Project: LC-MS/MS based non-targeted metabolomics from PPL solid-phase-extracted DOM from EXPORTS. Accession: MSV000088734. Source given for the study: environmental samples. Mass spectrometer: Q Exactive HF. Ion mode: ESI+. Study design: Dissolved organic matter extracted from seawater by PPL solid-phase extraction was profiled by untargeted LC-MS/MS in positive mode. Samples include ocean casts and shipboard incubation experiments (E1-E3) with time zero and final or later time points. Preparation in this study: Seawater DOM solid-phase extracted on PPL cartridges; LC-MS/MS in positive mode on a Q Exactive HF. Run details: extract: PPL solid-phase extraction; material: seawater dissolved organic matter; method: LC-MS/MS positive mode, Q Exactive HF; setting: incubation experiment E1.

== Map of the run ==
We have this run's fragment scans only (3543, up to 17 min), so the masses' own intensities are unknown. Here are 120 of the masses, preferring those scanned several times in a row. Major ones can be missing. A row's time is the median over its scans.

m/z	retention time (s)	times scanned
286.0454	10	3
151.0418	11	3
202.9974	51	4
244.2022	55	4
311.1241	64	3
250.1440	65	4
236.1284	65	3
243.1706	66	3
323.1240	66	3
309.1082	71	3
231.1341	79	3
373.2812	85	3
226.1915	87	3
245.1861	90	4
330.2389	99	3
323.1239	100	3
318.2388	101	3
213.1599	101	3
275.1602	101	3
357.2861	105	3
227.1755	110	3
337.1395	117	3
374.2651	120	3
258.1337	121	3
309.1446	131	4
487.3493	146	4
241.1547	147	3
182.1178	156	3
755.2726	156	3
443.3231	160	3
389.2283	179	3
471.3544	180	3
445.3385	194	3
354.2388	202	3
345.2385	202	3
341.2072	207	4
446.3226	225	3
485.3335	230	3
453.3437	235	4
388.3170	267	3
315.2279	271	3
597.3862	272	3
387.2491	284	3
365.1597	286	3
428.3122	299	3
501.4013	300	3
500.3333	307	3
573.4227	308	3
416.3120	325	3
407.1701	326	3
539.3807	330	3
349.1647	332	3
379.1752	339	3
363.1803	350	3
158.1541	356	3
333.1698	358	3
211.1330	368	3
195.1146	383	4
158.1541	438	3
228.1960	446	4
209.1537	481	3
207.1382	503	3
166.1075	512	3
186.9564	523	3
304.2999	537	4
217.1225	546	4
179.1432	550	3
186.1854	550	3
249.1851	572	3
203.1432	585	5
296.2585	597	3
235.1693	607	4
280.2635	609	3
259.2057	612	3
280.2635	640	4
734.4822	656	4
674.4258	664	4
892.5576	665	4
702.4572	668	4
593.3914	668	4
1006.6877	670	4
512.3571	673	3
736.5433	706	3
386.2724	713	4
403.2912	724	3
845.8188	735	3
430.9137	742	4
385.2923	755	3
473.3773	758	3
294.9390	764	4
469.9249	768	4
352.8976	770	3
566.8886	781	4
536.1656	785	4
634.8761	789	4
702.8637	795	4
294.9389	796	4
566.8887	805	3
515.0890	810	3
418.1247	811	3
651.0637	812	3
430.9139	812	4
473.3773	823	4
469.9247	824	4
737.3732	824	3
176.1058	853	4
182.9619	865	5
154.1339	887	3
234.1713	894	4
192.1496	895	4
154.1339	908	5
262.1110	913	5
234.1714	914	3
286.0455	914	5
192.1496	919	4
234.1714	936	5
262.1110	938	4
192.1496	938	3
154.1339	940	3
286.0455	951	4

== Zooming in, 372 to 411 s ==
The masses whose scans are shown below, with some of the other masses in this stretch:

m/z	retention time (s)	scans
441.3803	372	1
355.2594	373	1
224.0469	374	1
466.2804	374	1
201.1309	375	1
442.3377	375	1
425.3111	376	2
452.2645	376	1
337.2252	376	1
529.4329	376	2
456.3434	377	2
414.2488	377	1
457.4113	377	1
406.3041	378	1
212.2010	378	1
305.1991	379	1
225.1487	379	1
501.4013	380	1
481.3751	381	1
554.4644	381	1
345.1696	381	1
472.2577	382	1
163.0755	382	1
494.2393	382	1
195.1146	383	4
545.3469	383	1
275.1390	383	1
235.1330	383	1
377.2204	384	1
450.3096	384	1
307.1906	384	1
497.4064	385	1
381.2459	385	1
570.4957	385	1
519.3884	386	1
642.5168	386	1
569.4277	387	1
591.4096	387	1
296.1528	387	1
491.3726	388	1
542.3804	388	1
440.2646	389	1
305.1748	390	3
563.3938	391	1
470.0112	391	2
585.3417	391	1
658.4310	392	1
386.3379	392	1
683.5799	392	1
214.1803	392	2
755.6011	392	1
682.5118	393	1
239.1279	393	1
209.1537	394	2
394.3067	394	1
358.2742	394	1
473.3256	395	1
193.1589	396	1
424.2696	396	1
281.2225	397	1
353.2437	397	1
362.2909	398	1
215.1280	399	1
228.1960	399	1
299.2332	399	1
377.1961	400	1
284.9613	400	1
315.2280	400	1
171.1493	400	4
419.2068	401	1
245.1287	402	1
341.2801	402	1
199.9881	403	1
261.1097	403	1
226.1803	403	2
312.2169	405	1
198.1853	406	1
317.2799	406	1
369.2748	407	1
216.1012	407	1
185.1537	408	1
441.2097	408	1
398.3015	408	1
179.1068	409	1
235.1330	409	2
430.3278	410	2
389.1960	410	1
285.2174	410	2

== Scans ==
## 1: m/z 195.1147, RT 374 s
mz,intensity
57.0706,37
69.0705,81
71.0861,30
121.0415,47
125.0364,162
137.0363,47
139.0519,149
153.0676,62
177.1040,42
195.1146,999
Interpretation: Ion C8H20O3P+, likely [M+H]+ of C8H19O3P; structure open. Class: Organic phosphonic acids and derivatives.
Structure candidates for C8H19O3P [M+H]+, most likely first:
  Octylphosphonic acid, CCCCCCCCP(=O)(O)O: 27%
  none of these: 73%
Peaks:
  57.0706 C4H9+ (C4H11O3P lost)
  69.0705 C5H9+
  71.0861 C5H11+ (C3H9O3P lost)
  125.0364 C3H10O3P+ (C5H10 lost)
  137.0363 C4H10O3P+ (C4H10 lost)
  139.0519 C4H12O3P+ (C4H8 lost)
  153.0676 C5H14O3P+ (C3H6 lost)
  195.1146 C8H20O3P+ precursor

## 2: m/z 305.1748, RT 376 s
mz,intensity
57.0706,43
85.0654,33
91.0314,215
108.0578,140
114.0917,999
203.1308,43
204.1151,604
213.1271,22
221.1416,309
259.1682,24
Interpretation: Composition C18H25O4+; not identified further. Another ion of the same compound would help confirm this. Some main peaks are unassigned, so the spectrum may be mixed.

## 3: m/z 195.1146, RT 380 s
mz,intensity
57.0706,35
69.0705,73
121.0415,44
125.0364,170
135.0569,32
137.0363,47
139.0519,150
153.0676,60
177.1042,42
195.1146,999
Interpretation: Tentatively Octylphosphonic acid, CCCCCCCCP(=O)(O)O or a related isomer (C8H19O3P, [M+H]+). Class: Organic phosphonic acids and derivatives.
Structure candidates for C8H19O3P [M+H]+, most likely first:
  Octylphosphonic acid, CCCCCCCCP(=O)(O)O: 42%
  none of these: 58%
Peaks:
  57.0706 C4H9+ (C4H11O3P lost)
  69.0705 C5H9+
  125.0364 C3H10O3P+ (C5H10 lost)
  137.0363 C4H10O3P+ (C4H10 lost)
  139.0519 C4H12O3P+ (C4H8 lost)
  153.0676 C5H14O3P+ (C3H6 lost)
  195.1146 C8H20O3P+ precursor

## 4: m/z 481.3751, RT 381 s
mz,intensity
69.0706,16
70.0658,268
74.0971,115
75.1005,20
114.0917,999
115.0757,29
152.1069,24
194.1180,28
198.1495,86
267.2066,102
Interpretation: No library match. Tentative formulas, best first: C26H49N4O4+ 0.19. Fragments with one fitting formula: 114.0917 C6H12NO+, 74.0971 C4H12N+, 70.0658 C4H8N+. Possible markers: 70.0658 (proline immonium).

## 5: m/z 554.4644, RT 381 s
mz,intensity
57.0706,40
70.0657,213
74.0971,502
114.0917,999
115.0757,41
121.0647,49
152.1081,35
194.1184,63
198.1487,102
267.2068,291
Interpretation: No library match. No confident formula. Fragments with one fitting formula: 114.0917 C6H12NO+, 74.0971 C4H12N+, 70.0657 C4H8N+. Possible markers: 70.0657 (proline immonium).

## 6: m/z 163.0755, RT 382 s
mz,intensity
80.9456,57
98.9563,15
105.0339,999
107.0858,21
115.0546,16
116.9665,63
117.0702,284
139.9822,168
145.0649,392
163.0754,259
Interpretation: Composition C10H11O2+; not identified further.
Peaks:
  105.0339 C7H5O+ (C3H6O lost)
  117.0702 C9H9+ (CH2O2 lost)
  145.0649 C10H9O+ (H2O lost)
  163.0754 C10H11O2+ precursor

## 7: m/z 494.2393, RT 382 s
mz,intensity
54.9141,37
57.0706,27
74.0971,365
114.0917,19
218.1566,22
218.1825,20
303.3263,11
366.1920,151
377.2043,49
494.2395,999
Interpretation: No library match. No confident formula. Fragments with one fitting formula: 114.0917 C6H12NO+, 74.0971 C4H12N+.

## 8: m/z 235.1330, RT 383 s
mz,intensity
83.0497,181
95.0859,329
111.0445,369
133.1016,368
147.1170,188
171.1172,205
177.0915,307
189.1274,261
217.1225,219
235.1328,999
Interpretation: Composition C14H19O3+; not identified further.
Peaks:
  83.0497 C5H7O+ (C9H12O2 lost)
  95.0859 C7H11+ (C7H8O3 lost)
  111.0445 C6H7O2+ (C8H12O lost)
  133.1016 C10H13+ (C4H6O3 lost)
  147.1170 C11H15+ (C3H4O3 lost)
  171.1172 C13H15+ (CH2O2 + H2O lost)
  177.0915 C11H13O2+ (C3H6O lost)
  189.1274 C13H17O+ (CH2O2 lost)
  217.1225 C14H17O2+ (H2O lost)
  235.1328 C14H19O3+ precursor

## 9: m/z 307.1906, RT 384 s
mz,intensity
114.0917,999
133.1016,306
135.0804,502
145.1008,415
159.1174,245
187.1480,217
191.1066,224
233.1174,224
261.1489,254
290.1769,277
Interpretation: Ion C18H27O4+, likely [M+H]+ of C18H26O4; structure open.
Peaks:
  133.1016 C10H13+ (C8H14O4 lost)
  135.0804 C9H11O+ (C9H16O3 lost)
  145.1008 C11H13+ (C7H14O4 lost)
  159.1174 C12H15+ (C6H12O4 lost)
  187.1480 C14H19+ (C4H8O4 lost)
  191.1066 C12H15O2+ (C6H12O2 lost)
  233.1174 C14H17O3+ (C4H10O lost)
  261.1489 C16H21O3+ (C2H6O lost)

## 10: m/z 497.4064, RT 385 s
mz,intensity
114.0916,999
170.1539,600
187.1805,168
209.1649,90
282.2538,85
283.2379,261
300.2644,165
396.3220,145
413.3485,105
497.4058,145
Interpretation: Ion C27H53N4O4+, likely [M+H]+ of C27H52N4O4; structure open. Class: Fatty Acyls.
Peaks:
  114.0916 C6H12NO+
  170.1539 C10H20NO+
  187.1805 C10H23N2O+
  209.1649 C12H21N2O+
  497.4058 C27H53N4O4+ precursor

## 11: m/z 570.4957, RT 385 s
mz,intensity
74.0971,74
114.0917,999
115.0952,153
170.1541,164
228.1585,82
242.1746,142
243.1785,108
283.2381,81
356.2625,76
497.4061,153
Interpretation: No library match. No confident formula. Fragments with one fitting formula: 170.1541 C10H20NO+, 114.0917 C6H12NO+, 74.0971 C4H12N+.

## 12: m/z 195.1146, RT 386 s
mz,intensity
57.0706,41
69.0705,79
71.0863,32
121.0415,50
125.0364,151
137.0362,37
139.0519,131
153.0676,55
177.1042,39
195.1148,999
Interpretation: Tentatively Octylphosphonic acid, CCCCCCCCP(=O)(O)O or a related isomer (C8H19O3P, [M+H]+). Class: Organic phosphonic acids and derivatives.
Structure candidates for C8H19O3P [M+H]+, most likely first:
  Octylphosphonic acid, CCCCCCCCP(=O)(O)O: 28%
  none of these: 72%
Peaks:
  57.0706 C4H9+ (C4H11O3P lost)
  69.0705 C5H9+
  71.0863 C5H11+ (C3H9O3P lost)
  125.0364 C3H10O3P+ (C5H10 lost)
  137.0362 C4H10O3P+ (C4H10 lost)
  139.0519 C4H12O3P+ (C4H8 lost)
  153.0676 C5H14O3P+ (C3H6 lost)
  195.1148 C8H20O3P+ precursor

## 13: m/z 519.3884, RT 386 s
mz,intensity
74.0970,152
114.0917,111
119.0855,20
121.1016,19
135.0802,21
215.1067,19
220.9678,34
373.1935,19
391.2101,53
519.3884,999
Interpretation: Appears at about the same time as scan 10, and together they fit one molecule, C27H52N4O4, as [M+H]+ there and [M+Na]+ here. So this ion is probably C27H52N4NaO4+.
Peaks:
  74.0970 C4H12N+
  114.0917 C6H12NO+
  119.0855 C9H11+
  121.1016 C9H13+
  135.0802 C9H11O+
  215.1067 C14H15O2+
  519.3884 C27H52N4NaO4+ precursor

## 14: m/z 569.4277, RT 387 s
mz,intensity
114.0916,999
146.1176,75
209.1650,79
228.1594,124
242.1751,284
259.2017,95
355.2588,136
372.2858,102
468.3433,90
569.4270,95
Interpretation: Ion C30H57N4O6+, likely [M+H]+ of C30H56N4O6; structure open. Class: Fatty Acyls.
Structure candidates for C30H56N4O6 [M+H]+, most likely first:
  CCCCC(=O)NCCCCCC(=O)NCCCCCC(=O)NCCCCCC(=O)NCCCCCC(=O)OC (in silico): 14%
  none of these: 86%
Peaks:
  114.0916 C6H12NO+
  146.1176 C7H16NO2+
  209.1650 C12H21N2O+
  228.1594 C12H22NO3+
  242.1751 C13H24NO3+
  259.2017 C13H27N2O3+
  569.4270 C30H57N4O6+ precursor

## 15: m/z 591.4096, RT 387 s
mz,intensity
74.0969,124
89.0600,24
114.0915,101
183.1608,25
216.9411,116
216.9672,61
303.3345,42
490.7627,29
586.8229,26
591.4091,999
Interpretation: Comes out with scan 14, and the two masses fit one molecule, C30H56N4O6, as [M+H]+ there and [M+Na]+ here. The ion is then C30H56N4NaO6+.

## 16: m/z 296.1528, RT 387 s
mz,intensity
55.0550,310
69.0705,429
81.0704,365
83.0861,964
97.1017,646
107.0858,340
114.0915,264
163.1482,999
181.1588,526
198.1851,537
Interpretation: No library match. Tentative formulas, best first: C12H26NO5S+ 0.15. Fragments with one fitting formula: 163.1482 C12H19+, 114.0915 C6H12NO+, 107.0858 C8H11+, 97.1017 C7H13+, 83.0861 C6H11+, 81.0704 C6H9+, 69.0705 C5H9+.

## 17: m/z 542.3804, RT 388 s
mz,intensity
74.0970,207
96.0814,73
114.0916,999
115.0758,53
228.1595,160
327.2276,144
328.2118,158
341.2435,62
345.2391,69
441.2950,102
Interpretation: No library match. No confident formula. Fragments with one fitting formula: 115.0758 C6H11O2+, 114.0916 C6H12NO+, 96.0814 C6H10N+, 74.0970 C4H12N+.

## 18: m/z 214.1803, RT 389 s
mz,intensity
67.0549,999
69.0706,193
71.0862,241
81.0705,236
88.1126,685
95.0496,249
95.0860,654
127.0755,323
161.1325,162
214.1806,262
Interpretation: Composition C12H24NO2+; not identified further.
Peaks:
  67.0549 C5H7+ (C7H17NO2 lost)
  69.0706 C5H9+ (C7H15NO2 lost)
  71.0862 C5H11+ (C7H13NO2 lost)
  81.0705 C6H9+ (C6H15NO2 lost)
  88.1126 C5H14N+ (C7H10O2 lost)
  95.0496 C6H7O+
  95.0860 C7H11+ (C5H13NO2 lost)
  127.0755 C7H11O2+ (C5H13N lost)
  161.1325 C12H17+ (2 H2O + NH3 lost)
  214.1806 C12H24NO2+ precursor

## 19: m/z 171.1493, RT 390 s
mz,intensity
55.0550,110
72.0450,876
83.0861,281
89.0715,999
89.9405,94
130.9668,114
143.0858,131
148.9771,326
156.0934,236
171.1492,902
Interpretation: [M+H]+ of C9H18N2O; best candidate, uncertain: 3-Cyclohexyl-1,1-dimethylurea, CN(C)C(=O)NC1CCCCC1.
Structure candidates for C9H18N2O [M+H]+, most likely first:
  3-Cyclohexyl-1,1-dimethylurea, CN(C)C(=O)NC1CCCCC1: 55%
  none of these: 45%
Peaks:
  55.0550 C4H7+ (C5H12N2O lost)
  72.0450 C3H6NO+ (C6H13N lost)
  83.0861 C6H11+ (C3H8N2O lost)
  89.0715 C3H9N2O+ (C6H10 lost)
  171.1492 C9H19N2O+ precursor

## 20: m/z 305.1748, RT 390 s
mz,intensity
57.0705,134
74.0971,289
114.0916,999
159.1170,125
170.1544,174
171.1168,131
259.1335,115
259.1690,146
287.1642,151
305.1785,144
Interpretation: Ion C18H25O4+, likely [M+H]+ of C18H24O4; structure open. Some main peaks are unassigned, so the spectrum may be mixed.

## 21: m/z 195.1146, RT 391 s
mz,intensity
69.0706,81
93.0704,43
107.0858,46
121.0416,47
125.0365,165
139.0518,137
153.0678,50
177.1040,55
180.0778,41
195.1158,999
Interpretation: Tentatively Octylphosphonic acid, CCCCCCCCP(=O)(O)O or a related isomer (C8H19O3P, [M+H]+). Class: Organic phosphonic acids and derivatives.
Structure candidates for C8H19O3P [M+H]+, most likely first:
  Octylphosphonic acid, CCCCCCCCP(=O)(O)O: 27%
  none of these: 73%
Peaks:
  69.0706 C5H9+
  93.0704 C7H9+
  107.0858 C8H11+
  125.0365 C3H10O3P+ (C5H10 lost)
  139.0518 C4H12O3P+ (C4H8 lost)
  153.0678 C5H14O3P+ (C3H6 lost)
  195.1158 C8H20O3P+ precursor

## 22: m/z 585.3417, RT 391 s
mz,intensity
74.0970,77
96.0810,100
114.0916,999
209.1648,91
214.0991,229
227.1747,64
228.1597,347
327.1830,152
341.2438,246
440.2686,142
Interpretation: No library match. No confident formula. Fragments with one fitting formula: 114.0916 C6H12NO+, 96.0810 C6H10N+, 74.0970 C4H12N+.

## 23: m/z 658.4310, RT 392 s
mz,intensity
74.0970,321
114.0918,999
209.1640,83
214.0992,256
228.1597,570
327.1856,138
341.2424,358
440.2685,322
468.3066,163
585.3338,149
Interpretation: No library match. No confident formula. Fragments with one fitting formula: 114.0918 C6H12NO+, 74.0970 C4H12N+.

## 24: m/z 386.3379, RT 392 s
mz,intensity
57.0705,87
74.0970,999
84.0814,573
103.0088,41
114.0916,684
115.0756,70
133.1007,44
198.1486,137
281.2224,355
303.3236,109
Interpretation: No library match. Tentative formulas, best first: C21H44N3O3+ 0.75. Top candidate: [M+H]+ of C21H43N3O3. Assuming C21H44N3O3+: assigned product ions: 198.1486 C11H20NO2+, 133.1007 C10H13+, 115.0756 C6H11O2+, 114.0916 C6H12NO+, 84.0814 C5H10N+, 74.0970 C4H12N+, 57.0705 C4H9+.

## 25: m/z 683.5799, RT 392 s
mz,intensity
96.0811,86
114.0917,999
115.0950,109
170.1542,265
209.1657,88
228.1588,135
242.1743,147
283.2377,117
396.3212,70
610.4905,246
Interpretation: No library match. No confident formula. Fragments with one fitting formula: 170.1542 C10H20NO+, 114.0917 C6H12NO+, 96.0811 C6H10N+.

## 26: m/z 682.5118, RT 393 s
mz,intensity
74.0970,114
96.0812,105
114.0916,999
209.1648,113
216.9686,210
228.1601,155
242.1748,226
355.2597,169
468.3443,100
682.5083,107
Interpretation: Ion C36H68N5O7+, likely [M+H]+ of C36H67N5O7; structure open. Class: Fatty Acyls.
Peaks:
  74.0970 C4H12N+
  96.0812 C6H10N+
  114.0916 C6H12NO+
  209.1648 C12H21N2O+
  228.1601 C12H22NO3+
  355.2597 C19H35N2O4+
  468.3443 C25H46N3O5+
  682.5083 C36H68N5O7+ precursor

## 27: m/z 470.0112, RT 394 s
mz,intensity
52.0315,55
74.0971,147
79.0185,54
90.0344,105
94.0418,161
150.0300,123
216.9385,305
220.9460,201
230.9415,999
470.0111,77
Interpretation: [M]+ of Iodonitrotetrazolium (C19H13IN5O2); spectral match. c1cc(-[n+]2nc(-c3ccccc3)nn2-c2ccc(I)cc2)ccc1[N+](=O)[O-]

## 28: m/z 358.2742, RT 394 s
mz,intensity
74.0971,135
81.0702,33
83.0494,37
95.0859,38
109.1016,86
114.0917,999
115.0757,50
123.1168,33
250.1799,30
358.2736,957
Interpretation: Ion C23H36NO2+, likely [M+H]+ of C23H35NO2; structure open.
Peaks:
  74.0971 C4H12N+
  109.1016 C8H13+
  114.0917 C6H12NO+
  115.0757 C6H11O2+
  358.2736 C23H36NO2+ precursor

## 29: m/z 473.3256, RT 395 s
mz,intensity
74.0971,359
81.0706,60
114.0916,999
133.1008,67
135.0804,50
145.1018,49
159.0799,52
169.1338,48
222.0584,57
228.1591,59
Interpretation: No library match. No confident formula. Fragments with one fitting formula: 114.0916 C6H12NO+, 81.0706 C6H9+, 74.0971 C4H12N+.

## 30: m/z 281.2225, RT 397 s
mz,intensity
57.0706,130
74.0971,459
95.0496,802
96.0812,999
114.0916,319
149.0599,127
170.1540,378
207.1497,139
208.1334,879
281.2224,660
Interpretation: Composition C16H29N2O2+; not identified further.
Peaks:
  57.0706 C4H9+
  74.0971 C4H12N+
  95.0496 C6H7O+ (C10H22N2O lost)
  96.0812 C6H10N+ (C10H19NO2 lost)
  114.0916 C6H12NO+ (C10H17NO lost)
  149.0599 C9H9O2+
  170.1540 C10H20NO+ (C6H9NO lost)
  207.1497 C12H19N2O+ (C4H10O lost)
  208.1334 C12H18NO2+ (C4H11N lost)
  281.2224 C16H29N2O2+ precursor

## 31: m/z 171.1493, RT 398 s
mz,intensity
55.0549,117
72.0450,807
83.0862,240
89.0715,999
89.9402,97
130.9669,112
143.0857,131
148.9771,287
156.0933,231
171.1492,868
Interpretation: [M+H]+ of C9H18N2O; best candidate, uncertain: 3-Cyclohexyl-1,1-dimethylurea, CN(C)C(=O)NC1CCCCC1.
Structure candidates for C9H18N2O [M+H]+, most likely first:
  3-Cyclohexyl-1,1-dimethylurea, CN(C)C(=O)NC1CCCCC1: 55%
  none of these: 45%
Peaks:
  55.0549 C4H7+ (C5H12N2O lost)
  72.0450 C3H6NO+ (C6H13N lost)
  83.0862 C6H11+ (C3H8N2O lost)
  89.0715 C3H9N2O+ (C6H10 lost)
  171.1492 C9H19N2O+ precursor

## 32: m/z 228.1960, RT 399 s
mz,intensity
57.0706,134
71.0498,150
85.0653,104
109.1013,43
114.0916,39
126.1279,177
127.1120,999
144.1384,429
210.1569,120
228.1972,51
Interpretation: Ion C13H26NO2+, likely [M+H]+ of C13H25NO2; structure open.
Peaks:
  57.0706 C4H9+ (C9H17NO2 lost)
  71.0498 C4H7O+ (C9H19NO lost)
  85.0653 C5H9O+ (C8H17NO lost)
  109.1013 C8H13+ (C5H13NO2 lost)
  126.1279 C8H16N+ (C5H10O2 lost)
  127.1120 C8H15O+ (C5H11NO lost)
  144.1384 C8H18NO+ (C5H8O lost)
  228.1972 C13H26NO2+ precursor

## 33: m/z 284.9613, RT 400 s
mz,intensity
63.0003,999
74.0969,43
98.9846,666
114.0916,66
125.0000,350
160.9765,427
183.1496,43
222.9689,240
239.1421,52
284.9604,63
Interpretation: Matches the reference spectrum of Tris(2-chloroethyl) phosphate. Formula C6H12Cl3O4P, ion [M+H]+, structure O=P(OCCCl)(OCCCl)OCCCl. Isomers are not excluded.

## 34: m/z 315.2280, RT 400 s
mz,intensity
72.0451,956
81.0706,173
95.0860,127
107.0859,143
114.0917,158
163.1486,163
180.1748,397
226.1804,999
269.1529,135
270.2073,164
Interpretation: Tentative composition C16H31N2O4+.
Peaks:
  72.0451 C3H6NO+
  81.0706 C6H9+
  95.0860 C7H11+
  107.0859 C8H11+
  114.0917 C6H12NO+
  163.1486 C12H19+ (C4H12N2O4 lost)
  180.1748 C12H22N+ (C4H9NO4 lost)
  226.1804 C13H24NO2+ (C3H7NO2 lost)
  270.2073 C15H28NO3+ (CH3NO lost)

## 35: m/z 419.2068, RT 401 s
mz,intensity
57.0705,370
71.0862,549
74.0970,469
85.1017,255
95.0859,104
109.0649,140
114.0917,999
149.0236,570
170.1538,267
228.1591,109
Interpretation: Tentative composition C23H31O7+. A better scan would help confirm this.
Peaks:
  57.0705 C4H9+
  71.0862 C5H11+
  85.1017 C6H13+
  95.0859 C7H11+
  109.0649 C7H9O+
  149.0236 C8H5O3+

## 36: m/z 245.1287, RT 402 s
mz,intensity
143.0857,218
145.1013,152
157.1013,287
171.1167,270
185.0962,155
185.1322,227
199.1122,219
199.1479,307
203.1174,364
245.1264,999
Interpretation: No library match. No confident formula. Fragments with one fitting formula: 157.1013 C12H13+, 145.1013 C11H13+, 143.0857 C11H11+.

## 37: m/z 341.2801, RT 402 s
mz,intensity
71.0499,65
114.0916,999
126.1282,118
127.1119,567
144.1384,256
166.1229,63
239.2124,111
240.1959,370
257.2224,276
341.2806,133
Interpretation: Ion C19H37N2O3+, likely [M+H]+ of C19H36N2O3; structure open.
Peaks:
  71.0499 C4H7O+
  114.0916 C6H12NO+
  126.1282 C8H16N+
  127.1119 C8H15O+
  144.1384 C8H18NO+ (C11H19NO2 lost)
  166.1229 C10H16NO+ (C9H21NO2 lost)
  239.2124 C14H27N2O+ (C5H10O2 lost)
  240.1959 C14H26NO2+ (C5H11NO lost)
  257.2224 C14H29N2O2+ (C5H8O lost)
  341.2806 C19H37N2O3+ precursor

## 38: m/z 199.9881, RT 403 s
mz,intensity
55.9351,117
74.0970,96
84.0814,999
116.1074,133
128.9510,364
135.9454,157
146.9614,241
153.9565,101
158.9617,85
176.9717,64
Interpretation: Likely inorganic or metal-containing ion. A better scan would help confirm this.

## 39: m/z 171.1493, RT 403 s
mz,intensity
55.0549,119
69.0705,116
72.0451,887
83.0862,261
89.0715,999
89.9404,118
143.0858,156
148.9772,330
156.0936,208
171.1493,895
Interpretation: [M+H]+ of C9H18N2O; best candidate, uncertain: 3-Cyclohexyl-1,1-dimethylurea, CN(C)C(=O)NC1CCCCC1.
Structure candidates for C9H18N2O [M+H]+, most likely first:
  3-Cyclohexyl-1,1-dimethylurea, CN(C)C(=O)NC1CCCCC1: 54%
  none of these: 46%
Peaks:
  55.0549 C4H7+ (C5H12N2O lost)
  69.0705 C5H9+ (C4H10N2O lost)
  72.0451 C3H6NO+ (C6H13N lost)
  83.0862 C6H11+ (C3H8N2O lost)
  89.0715 C3H9N2O+ (C6H10 lost)
  171.1493 C9H19N2O+ precursor

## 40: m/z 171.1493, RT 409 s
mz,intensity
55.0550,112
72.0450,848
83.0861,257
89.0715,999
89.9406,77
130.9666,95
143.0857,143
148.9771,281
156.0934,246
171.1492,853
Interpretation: [M+H]+ of C9H18N2O; best candidate, uncertain: 3-Cyclohexyl-1,1-dimethylurea, CN(C)C(=O)NC1CCCCC1.
Structure candidates for C9H18N2O [M+H]+, most likely first:
  3-Cyclohexyl-1,1-dimethylurea, CN(C)C(=O)NC1CCCCC1: 55%
  none of these: 45%
Peaks:
  55.0550 C4H7+ (C5H12N2O lost)
  72.0450 C3H6NO+ (C6H13N lost)
  83.0861 C6H11+ (C3H8N2O lost)
  89.0715 C3H9N2O+ (C6H10 lost)
  171.1492 C9H19N2O+ precursor

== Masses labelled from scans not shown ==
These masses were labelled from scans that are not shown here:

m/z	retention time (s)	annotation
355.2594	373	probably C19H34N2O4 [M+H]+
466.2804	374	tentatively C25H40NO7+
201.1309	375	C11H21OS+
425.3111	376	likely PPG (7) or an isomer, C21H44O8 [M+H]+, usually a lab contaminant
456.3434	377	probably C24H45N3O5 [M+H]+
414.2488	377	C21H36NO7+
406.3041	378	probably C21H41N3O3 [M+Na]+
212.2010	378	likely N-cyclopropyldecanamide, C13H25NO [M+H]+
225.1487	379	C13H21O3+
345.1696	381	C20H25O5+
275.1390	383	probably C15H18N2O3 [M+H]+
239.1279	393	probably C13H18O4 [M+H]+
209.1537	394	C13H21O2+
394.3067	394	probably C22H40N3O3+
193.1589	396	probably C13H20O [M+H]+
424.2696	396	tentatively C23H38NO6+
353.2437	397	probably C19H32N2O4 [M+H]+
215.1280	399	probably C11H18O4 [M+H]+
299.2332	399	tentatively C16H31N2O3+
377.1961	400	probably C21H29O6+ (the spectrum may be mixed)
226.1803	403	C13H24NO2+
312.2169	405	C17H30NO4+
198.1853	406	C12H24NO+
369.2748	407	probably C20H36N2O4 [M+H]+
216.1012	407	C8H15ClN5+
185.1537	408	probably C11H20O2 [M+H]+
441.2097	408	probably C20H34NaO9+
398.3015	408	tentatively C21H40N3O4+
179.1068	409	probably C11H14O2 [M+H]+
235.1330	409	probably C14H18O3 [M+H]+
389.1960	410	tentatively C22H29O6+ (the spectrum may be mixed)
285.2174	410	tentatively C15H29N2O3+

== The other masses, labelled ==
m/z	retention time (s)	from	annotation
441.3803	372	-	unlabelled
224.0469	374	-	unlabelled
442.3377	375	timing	probably [M+NH4]+ of the molecule that gives 425.3111 (likely PPG (7) or an isomer), usually a lab contaminant
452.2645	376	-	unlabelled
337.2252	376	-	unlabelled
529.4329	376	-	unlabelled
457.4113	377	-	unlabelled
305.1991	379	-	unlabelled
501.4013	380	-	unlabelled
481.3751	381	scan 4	unlabelled
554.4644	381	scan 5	unlabelled
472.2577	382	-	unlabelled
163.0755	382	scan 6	C10H11O2+
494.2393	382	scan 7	unlabelled
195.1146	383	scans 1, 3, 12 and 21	tentatively Octylphosphonic acid or an isomer, C8H19O3P [M+H]+, usually a lab contaminant
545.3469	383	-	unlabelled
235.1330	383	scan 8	C14H19O3+
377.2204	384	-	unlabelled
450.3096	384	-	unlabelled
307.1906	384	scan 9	probably C18H26O4 [M+H]+
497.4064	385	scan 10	probably C27H52N4O4 [M+H]+
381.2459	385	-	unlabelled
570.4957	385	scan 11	unlabelled
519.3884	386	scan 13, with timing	probably [M+Na]+ of the molecule that gives 497.4064 (C27H52N4O4)
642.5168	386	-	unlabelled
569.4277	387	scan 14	probably C30H56N4O6 [M+H]+
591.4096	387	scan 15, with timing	probably [M+Na]+ of the molecule that gives 569.4277 (C30H56N4O6)
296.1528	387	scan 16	unlabelled
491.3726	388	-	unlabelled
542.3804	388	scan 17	unlabelled
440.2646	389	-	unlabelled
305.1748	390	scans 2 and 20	probably C18H24O4 [M+H]+ (the spectrum may be mixed)
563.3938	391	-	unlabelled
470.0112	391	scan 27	putatively Iodonitrotetrazolium, C19H13IN5O2 [M]+
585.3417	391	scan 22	unlabelled
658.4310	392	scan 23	unlabelled
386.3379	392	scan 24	unlabelled
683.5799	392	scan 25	unlabelled
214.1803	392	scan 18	C12H24NO2+
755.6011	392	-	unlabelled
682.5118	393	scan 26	probably C36H67N5O7 [M+H]+
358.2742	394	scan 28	probably C23H35NO2 [M+H]+
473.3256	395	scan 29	unlabelled
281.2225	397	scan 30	C16H29N2O2+
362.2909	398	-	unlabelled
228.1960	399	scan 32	probably C13H25NO2 [M+H]+
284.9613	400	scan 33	putatively Tris(2-chloroethyl) phosphate, C6H12Cl3O4P [M+H]+, usually a lab contaminant
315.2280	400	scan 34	tentatively C16H31N2O4+
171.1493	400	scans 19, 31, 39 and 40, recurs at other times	tentatively 3-Cyclohexyl-1,1-dimethylurea, C9H18N2O [M+H]+ (perhaps background, or a peak's tail)
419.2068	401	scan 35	tentatively C23H31O7+
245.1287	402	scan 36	unlabelled
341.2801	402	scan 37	probably C19H36N2O3 [M+H]+
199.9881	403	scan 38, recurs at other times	probably an inorganic or metal-containing ion (perhaps background, or a peak's tail)
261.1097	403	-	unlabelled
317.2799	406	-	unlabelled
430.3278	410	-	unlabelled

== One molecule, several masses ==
- At 376 s, 2 masses probably come from one molecule, likely PPG (7) or an isomer (C21H44O8), usually a lab contaminant: 425.3111 [M+H]+ and 442.3377 [M+NH4]+.
- At 385 s, 2 masses probably come from one molecule, C27H52N4O4: 497.4064 [M+H]+ and 519.3884 [M+Na]+.
- At 387 s, 2 masses probably come from one molecule, C30H56N4O6: 569.4277 [M+H]+ and 591.4096 [M+Na]+.